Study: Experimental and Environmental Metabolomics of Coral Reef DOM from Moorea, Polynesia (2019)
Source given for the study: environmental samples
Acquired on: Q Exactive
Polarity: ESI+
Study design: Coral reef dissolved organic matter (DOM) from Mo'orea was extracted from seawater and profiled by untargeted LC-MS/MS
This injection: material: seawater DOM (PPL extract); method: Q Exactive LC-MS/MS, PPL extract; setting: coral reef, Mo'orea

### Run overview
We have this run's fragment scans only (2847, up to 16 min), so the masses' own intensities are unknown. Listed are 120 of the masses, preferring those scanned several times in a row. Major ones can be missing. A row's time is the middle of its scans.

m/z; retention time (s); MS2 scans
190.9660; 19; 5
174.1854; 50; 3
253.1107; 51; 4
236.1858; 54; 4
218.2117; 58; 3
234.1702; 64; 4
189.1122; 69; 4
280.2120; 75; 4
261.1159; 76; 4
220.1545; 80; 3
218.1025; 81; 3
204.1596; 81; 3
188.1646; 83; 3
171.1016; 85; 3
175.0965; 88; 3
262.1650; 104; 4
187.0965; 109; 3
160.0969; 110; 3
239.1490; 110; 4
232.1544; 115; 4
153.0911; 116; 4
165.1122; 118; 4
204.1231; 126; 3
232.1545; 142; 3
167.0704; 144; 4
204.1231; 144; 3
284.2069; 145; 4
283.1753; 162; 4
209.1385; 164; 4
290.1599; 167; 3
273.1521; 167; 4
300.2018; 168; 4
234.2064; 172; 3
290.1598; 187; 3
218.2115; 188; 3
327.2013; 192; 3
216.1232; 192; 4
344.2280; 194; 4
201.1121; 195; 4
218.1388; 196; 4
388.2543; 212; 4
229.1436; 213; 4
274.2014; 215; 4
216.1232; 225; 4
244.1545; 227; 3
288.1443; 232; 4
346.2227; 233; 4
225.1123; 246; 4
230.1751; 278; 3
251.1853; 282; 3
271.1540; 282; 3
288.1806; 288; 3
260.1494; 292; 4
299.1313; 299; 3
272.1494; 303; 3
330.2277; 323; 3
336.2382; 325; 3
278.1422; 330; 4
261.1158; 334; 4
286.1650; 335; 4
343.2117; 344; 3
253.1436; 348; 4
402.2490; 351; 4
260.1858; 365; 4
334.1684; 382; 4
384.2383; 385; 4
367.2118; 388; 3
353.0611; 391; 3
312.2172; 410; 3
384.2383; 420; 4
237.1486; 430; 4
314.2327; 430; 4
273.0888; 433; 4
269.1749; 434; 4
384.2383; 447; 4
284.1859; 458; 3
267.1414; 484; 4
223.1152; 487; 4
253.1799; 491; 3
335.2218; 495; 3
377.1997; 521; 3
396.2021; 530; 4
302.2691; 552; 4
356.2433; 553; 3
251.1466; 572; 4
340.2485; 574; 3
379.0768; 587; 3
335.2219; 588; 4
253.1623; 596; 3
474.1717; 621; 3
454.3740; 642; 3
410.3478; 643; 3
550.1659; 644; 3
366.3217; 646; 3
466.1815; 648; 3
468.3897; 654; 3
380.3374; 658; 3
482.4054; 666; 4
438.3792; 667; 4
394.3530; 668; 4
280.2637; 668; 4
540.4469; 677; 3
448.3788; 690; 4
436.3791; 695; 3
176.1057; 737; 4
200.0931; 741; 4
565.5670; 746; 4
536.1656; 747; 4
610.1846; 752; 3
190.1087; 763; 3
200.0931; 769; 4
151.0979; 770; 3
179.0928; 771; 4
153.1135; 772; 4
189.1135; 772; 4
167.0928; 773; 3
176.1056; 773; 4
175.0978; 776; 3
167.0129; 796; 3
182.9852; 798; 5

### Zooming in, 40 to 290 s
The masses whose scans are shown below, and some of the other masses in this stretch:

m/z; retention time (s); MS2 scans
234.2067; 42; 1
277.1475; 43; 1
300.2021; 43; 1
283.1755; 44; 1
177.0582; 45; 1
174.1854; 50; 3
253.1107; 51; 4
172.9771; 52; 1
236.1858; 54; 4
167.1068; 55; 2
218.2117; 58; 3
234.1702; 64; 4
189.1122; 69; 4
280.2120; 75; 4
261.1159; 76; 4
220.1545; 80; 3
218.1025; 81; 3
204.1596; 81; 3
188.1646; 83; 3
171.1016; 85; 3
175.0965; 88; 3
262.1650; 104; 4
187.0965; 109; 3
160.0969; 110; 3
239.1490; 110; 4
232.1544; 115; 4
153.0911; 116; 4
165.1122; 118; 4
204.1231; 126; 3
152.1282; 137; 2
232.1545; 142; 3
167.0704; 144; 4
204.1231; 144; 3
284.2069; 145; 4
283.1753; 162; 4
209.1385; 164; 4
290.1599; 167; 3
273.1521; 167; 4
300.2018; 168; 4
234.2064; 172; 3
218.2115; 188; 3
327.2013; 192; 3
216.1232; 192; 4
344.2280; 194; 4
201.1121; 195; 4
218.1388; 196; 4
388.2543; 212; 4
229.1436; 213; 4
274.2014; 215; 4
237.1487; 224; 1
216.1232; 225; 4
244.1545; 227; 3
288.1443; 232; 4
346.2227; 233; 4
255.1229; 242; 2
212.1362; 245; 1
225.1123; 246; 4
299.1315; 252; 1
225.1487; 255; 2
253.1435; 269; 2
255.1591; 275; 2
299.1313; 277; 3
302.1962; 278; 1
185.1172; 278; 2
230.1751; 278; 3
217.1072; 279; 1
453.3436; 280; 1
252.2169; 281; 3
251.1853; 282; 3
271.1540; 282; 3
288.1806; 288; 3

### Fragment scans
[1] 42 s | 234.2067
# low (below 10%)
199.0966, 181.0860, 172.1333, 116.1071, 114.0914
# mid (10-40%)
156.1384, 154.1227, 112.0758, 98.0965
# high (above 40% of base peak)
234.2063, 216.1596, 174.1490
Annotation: Ion formula C12H28NO3+; adduct and structure open. This scan alone may not settle the call. Estimated probability 0.96.

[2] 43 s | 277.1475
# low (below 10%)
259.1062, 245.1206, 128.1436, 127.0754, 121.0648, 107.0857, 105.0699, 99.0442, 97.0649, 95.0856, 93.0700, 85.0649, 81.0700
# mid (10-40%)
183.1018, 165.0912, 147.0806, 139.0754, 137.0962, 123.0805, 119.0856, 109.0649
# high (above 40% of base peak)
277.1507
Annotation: Possibly a dimer of the ion at 139.0754. Precursor loses CH4O to 245.1206. By mass alone: 119.0856 C9H11+, 105.0699 C8H9+, 99.0442 C5H7O2+, 93.0700 C7H9+, 85.0649 C5H9O+.

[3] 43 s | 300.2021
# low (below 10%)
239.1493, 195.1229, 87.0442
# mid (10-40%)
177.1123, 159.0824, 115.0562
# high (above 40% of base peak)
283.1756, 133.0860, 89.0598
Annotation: [M+NH4]+ of C12H26O7: Hexaethylene glycol, OCCOCCOCCOCCOCCOCCO. Estimated probability 0.93. Likely class: Organooxygen compounds.
Structure candidates for C12H26O7 [M+NH4]+, most likely first: Hexaethylene glycol, OCCOCCOCCOCCOCCOCCO 0.93; other 0.07

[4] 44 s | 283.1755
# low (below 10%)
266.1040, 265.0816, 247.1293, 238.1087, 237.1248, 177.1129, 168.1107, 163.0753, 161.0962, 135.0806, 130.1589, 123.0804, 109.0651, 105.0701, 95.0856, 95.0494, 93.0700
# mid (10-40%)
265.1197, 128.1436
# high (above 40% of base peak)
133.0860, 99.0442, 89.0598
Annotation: Comes out with scan 3, and the two masses fit one molecule, C12H26O7, as [M+NH4]+ there and [M+H]+ here. Tentatively Hexaethylene glycol, OCCOCCOCCOCCOCCOCCO (C12H26O7, [M+H]+). This scan alone may not settle the call. Estimated probability 0.58.
Structure candidates for C12H26O7 [M+H]+, most likely first: Hexaethylene glycol, OCCOCCOCCOCCOCCOCCO 0.58; other 0.42

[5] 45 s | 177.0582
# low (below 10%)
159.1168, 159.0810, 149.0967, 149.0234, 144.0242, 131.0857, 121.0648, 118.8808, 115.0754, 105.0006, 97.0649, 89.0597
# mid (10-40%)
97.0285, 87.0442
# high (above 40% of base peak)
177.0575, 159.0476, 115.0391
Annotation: Precursor loses H2O to 159.0476. Ion formula probably C7H13O3S+. Estimated probability 0.84.

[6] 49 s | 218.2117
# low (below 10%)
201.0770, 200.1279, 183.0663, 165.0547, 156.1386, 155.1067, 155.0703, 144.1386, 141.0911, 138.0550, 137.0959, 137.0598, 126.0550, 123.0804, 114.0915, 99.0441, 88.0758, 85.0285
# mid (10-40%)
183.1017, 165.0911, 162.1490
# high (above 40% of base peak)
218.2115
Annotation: Precursor loses C4H8 to 162.1490. Ion formula probably C12H28NO2+.

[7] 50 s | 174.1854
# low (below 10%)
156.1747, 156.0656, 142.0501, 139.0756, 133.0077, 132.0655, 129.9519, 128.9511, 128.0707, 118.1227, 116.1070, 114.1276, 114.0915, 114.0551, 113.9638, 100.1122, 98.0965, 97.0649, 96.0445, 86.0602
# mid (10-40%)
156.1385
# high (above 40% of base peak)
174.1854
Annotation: Precursor loses H2O to 156.1747, C4H8 to 118.1227. Ion C10H24NO+, likely [M+H]+ of C10H23NO; structure open.

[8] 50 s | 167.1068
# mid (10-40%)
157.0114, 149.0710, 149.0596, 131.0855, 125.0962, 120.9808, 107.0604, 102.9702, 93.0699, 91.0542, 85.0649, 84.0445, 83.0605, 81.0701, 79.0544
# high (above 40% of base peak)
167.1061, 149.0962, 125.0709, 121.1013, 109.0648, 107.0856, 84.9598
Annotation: Precursor loses 2 H2O to 131.0855, C2H2O to 125.0962, C2H4O2 to 107.0856. Ion C10H15O2+, likely [M+H]+ of C10H14O2; structure open. Estimated probability 0.78.

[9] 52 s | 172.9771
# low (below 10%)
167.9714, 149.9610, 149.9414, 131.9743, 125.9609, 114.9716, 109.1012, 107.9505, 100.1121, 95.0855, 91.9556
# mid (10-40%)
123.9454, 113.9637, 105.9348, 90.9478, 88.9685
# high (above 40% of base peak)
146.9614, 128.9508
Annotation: Likely inorganic or metal-containing ion. Estimated probability 0.80.

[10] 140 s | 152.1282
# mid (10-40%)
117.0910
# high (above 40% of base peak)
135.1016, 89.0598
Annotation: Precursor loses NH3 to 135.1016, H2O + NH3 to 117.0910. Likely 2-(2-Ethoxyethoxy)ethanol, CCOCCOCCO (C6H14O3, [M+NH4]+). Estimated probability 0.77. Likely class: Organooxygen compounds.
Structure candidates for C6H14O3 [M+NH4]+, most likely first: 2-(2-Ethoxyethoxy)ethanol, CCOCCOCCO 0.77; other 0.23

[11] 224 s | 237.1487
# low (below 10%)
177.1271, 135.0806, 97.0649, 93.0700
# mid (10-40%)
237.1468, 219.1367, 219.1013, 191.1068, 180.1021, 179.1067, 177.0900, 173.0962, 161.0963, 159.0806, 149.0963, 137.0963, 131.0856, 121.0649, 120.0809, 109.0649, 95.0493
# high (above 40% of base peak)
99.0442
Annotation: Precursor loses C2H6O to 191.1068. By mass alone: 137.0963 C9H13O+, 131.0856 C10H11+, 109.0649 C7H9O+, 99.0442 C5H7O2+, 95.0493 C6H7O+. Ranked ion formulas (unconfirmed): C14H21O3+, score 0.82.

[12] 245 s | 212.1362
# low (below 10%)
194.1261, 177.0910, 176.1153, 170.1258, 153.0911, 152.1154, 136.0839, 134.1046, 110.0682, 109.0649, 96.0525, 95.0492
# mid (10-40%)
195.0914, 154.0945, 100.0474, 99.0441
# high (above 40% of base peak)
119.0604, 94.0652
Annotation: Ion formula C12H19O3+; adduct and structure open. The selected precursor is its M+1 isotope peak.

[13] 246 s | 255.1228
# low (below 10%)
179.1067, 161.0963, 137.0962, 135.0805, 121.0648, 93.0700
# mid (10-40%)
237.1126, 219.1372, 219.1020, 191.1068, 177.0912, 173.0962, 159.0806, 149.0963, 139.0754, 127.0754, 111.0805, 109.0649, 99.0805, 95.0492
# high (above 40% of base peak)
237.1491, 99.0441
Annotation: Precursor loses H2O to 237.1126, 2 H2O to 219.1020, CH2O2 + H2O to 191.1068, C6H10O4 to 109.0649. Ion C13H19O5+, likely [M+H]+ of C13H18O5; structure open. Estimated probability 0.85.

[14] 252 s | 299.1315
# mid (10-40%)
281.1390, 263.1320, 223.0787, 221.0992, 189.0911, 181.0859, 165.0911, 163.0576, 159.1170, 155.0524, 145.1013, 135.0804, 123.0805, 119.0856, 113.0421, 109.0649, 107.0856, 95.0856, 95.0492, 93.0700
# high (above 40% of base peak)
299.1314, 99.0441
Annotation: Ion formula probably C15H23O4S+. Estimated probability 0.64.

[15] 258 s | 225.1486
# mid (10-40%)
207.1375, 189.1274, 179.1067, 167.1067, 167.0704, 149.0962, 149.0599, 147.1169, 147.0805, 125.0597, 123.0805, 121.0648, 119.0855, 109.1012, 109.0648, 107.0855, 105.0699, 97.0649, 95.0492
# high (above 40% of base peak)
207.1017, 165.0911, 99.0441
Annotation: Precursor loses H2O to 207.1375, 2 H2O to 189.1274, C2H6O to 179.1067. Ion C13H21O3+, likely [M+H]+ of C13H20O3; structure open. Estimated probability 0.75.

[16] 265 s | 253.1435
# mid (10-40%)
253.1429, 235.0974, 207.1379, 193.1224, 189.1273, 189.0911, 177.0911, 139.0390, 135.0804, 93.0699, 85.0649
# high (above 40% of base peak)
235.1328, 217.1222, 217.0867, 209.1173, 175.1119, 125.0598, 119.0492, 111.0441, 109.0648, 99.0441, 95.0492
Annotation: Precursor loses H2O to 235.1328, 2 H2O to 217.1222, CH2O2 to 207.1379, CH2O2 + H2O to 189.1273. Ion formula C14H21O4+; adduct and structure open. This scan alone may not settle the call. Estimated probability 0.98.

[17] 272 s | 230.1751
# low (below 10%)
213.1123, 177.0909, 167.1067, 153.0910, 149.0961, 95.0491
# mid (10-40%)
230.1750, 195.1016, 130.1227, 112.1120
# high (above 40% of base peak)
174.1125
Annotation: Precursor loses C4H8 to 174.1125. Likely Icaridin, CCC(C)OC(=O)N1CCCCC1CCO (C12H23NO3, [M+H]+). Estimated probability 0.81. Likely class: Piperidines.
Structure candidates for C12H23NO3 [M+H]+, most likely first: Icaridin, CCC(C)OC(=O)N1CCCCC1CCO 0.81; other 0.19

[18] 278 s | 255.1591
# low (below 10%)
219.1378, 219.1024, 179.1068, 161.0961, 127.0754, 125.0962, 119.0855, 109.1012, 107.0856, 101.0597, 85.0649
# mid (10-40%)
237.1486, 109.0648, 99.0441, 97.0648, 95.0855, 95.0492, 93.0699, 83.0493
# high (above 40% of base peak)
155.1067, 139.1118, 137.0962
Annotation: Ion formula C14H23O4+; adduct and structure open. Estimated probability 0.94.

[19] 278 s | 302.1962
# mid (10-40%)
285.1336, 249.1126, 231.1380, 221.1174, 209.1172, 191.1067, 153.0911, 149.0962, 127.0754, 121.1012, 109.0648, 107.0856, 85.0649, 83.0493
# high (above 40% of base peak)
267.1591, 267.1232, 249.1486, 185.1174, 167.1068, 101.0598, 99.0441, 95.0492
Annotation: Ion C15H28NO5+, likely [M+NH4]+ of C15H24O5; structure open. Estimated probability 0.99.
Structure candidates for C15H24O5 [M+NH4]+, most likely first: CC1OC2CC3OC4CCCOC4CC3OC2CC1O 0.06; CC1OC1CC1OC1CC1OC1CC1OCCCC1O 0.06; OC(CC1OCCCC1O)C1C=CC2OCCCC2O1 0.04; other 0.84

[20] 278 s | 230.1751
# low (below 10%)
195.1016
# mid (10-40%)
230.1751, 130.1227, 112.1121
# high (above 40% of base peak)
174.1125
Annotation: Precursor loses C4H8 to 174.1125. Likely Icaridin, CCC(C)OC(=O)N1CCCCC1CCO (C12H23NO3, [M+H]+). Estimated probability 0.81. Likely class: Piperidines.
Structure candidates for C12H23NO3 [M+H]+, most likely first: Icaridin, CCC(C)OC(=O)N1CCCCC1CCO 0.81; other 0.19

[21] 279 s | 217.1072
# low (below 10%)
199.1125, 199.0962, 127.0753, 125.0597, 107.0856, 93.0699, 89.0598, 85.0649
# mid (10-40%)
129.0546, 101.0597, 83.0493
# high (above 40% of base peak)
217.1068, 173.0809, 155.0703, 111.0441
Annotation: Ion formula C10H17O5+; adduct and structure open. Estimated probability 0.99.

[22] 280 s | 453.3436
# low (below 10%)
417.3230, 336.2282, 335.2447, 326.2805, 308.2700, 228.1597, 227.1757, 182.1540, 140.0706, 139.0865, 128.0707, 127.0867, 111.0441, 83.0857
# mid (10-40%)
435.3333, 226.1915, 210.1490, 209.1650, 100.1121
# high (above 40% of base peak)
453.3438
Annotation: Ion formula C24H45N4O4+; adduct and structure open. Estimated probability 1.00. Likely class: Lactams.

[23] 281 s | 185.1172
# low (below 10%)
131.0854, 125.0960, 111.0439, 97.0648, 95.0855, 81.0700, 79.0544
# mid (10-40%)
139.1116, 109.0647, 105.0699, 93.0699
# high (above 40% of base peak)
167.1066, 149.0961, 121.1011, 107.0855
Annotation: Ion formula C10H17O3+; adduct and structure open. Estimated probability 1.00.

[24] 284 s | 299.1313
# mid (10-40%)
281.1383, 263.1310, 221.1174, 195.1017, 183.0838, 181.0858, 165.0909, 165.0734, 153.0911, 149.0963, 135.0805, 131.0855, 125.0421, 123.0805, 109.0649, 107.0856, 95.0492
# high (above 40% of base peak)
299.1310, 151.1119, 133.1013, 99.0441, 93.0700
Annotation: Ion formula probably C15H23O4S+. Estimated probability 0.72.

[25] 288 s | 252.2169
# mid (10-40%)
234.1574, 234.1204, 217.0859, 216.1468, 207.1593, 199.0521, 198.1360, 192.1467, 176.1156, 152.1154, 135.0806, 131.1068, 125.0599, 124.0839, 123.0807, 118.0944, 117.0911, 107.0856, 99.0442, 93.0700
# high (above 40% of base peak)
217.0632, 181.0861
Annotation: Precursor loses C2H7N to 207.1593. Ion C12H30NO4+, likely [M+NH4]+ of C12H26O4; structure open. Some main peaks are unassigned, so the spectrum may be mixed.

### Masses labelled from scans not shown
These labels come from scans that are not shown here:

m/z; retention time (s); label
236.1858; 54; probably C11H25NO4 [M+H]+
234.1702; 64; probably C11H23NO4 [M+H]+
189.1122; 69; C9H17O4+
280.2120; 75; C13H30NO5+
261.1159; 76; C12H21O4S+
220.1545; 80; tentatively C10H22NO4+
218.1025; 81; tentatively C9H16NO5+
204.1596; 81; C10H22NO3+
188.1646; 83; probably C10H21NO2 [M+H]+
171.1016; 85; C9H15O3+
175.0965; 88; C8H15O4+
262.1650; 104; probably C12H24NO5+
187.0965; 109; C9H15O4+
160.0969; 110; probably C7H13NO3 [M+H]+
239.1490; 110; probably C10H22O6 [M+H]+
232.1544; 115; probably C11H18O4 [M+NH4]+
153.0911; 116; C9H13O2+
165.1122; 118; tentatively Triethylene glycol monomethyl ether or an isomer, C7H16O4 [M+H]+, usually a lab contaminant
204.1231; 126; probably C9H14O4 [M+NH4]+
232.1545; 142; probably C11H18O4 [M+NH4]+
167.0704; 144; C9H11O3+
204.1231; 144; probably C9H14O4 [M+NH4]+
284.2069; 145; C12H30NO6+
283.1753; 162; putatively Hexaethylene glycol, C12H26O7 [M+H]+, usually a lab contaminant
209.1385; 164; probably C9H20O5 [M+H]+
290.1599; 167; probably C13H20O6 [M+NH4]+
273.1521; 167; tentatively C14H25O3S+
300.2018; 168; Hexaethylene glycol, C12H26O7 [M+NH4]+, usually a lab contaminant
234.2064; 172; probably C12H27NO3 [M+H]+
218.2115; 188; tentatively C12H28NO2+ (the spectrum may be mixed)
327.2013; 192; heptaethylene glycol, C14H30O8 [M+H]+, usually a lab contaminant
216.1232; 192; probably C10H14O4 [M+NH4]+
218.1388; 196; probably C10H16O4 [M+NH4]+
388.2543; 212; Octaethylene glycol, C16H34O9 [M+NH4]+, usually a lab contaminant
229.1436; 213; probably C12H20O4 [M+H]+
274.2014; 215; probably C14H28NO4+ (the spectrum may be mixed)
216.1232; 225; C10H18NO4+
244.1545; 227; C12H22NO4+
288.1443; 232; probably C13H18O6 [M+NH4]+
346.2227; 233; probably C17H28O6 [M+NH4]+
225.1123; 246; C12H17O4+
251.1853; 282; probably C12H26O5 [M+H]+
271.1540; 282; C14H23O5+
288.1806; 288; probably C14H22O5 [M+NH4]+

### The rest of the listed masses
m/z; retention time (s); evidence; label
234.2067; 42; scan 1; probably C12H28NO3+
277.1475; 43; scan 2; unknown
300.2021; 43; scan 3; Hexaethylene glycol, C12H26O7 [M+NH4]+, usually a lab contaminant
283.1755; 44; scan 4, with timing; probably [M+H]+ of the molecule that gives 300.2021 (Hexaethylene glycol), usually a lab contaminant
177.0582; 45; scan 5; tentatively C7H13O3S+
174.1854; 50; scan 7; probably C10H23NO [M+H]+
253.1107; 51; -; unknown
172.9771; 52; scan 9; probably an inorganic or metal-containing ion
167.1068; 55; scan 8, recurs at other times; probably C10H14O2 [M+H]+ (perhaps background, or a peak's tail)
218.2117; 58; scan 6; tentatively C12H28NO2+
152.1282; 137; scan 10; likely 2-(2-Ethoxyethoxy)ethanol, C6H14O3 [M+NH4]+, usually a lab contaminant
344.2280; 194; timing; probably [M+NH4]+ of the molecule that gives 327.2013 (heptaethylene glycol), usually a lab contaminant
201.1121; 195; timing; probably [M+H]+ of the molecule that gives 218.1388 (C10H16O4)
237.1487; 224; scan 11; unknown
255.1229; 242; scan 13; probably C13H18O5 [M+H]+
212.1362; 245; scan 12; perhaps an isotope peak of C12H19O3+
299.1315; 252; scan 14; tentatively C15H23O4S+
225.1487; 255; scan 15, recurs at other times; probably C13H20O3 [M+H]+ (perhaps background, or a peak's tail)
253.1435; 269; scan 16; probably C14H21O4+
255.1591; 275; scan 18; C14H23O4+
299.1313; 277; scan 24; tentatively C15H23O4S+
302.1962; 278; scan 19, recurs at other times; probably C15H24O5 [M+NH4]+ (perhaps background, or a peak's tail)
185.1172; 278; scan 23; C10H17O3+
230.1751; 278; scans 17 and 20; likely Icaridin, C12H23NO3 [M+H]+
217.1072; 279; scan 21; C10H17O5+
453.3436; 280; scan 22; C24H45N4O4+
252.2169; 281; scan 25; probably C12H26O4 [M+NH4]+ (the spectrum may be mixed)

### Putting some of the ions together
- At 43 s, 2 masses probably come from one molecule, Hexaethylene glycol (C12H26O7), usually a lab contaminant: 300.2021 [M+NH4]+ and 283.1755 [M+H]+.
- At 192 s, 2 masses probably come from one molecule, heptaethylene glycol (C14H30O8), usually a lab contaminant: 327.2013 [M+H]+ and 344.2280 [M+NH4]+.
- At 196 s, 2 masses probably come from one molecule, C10H16O4: 218.1388 [M+NH4]+ and 201.1121 [M+H]+.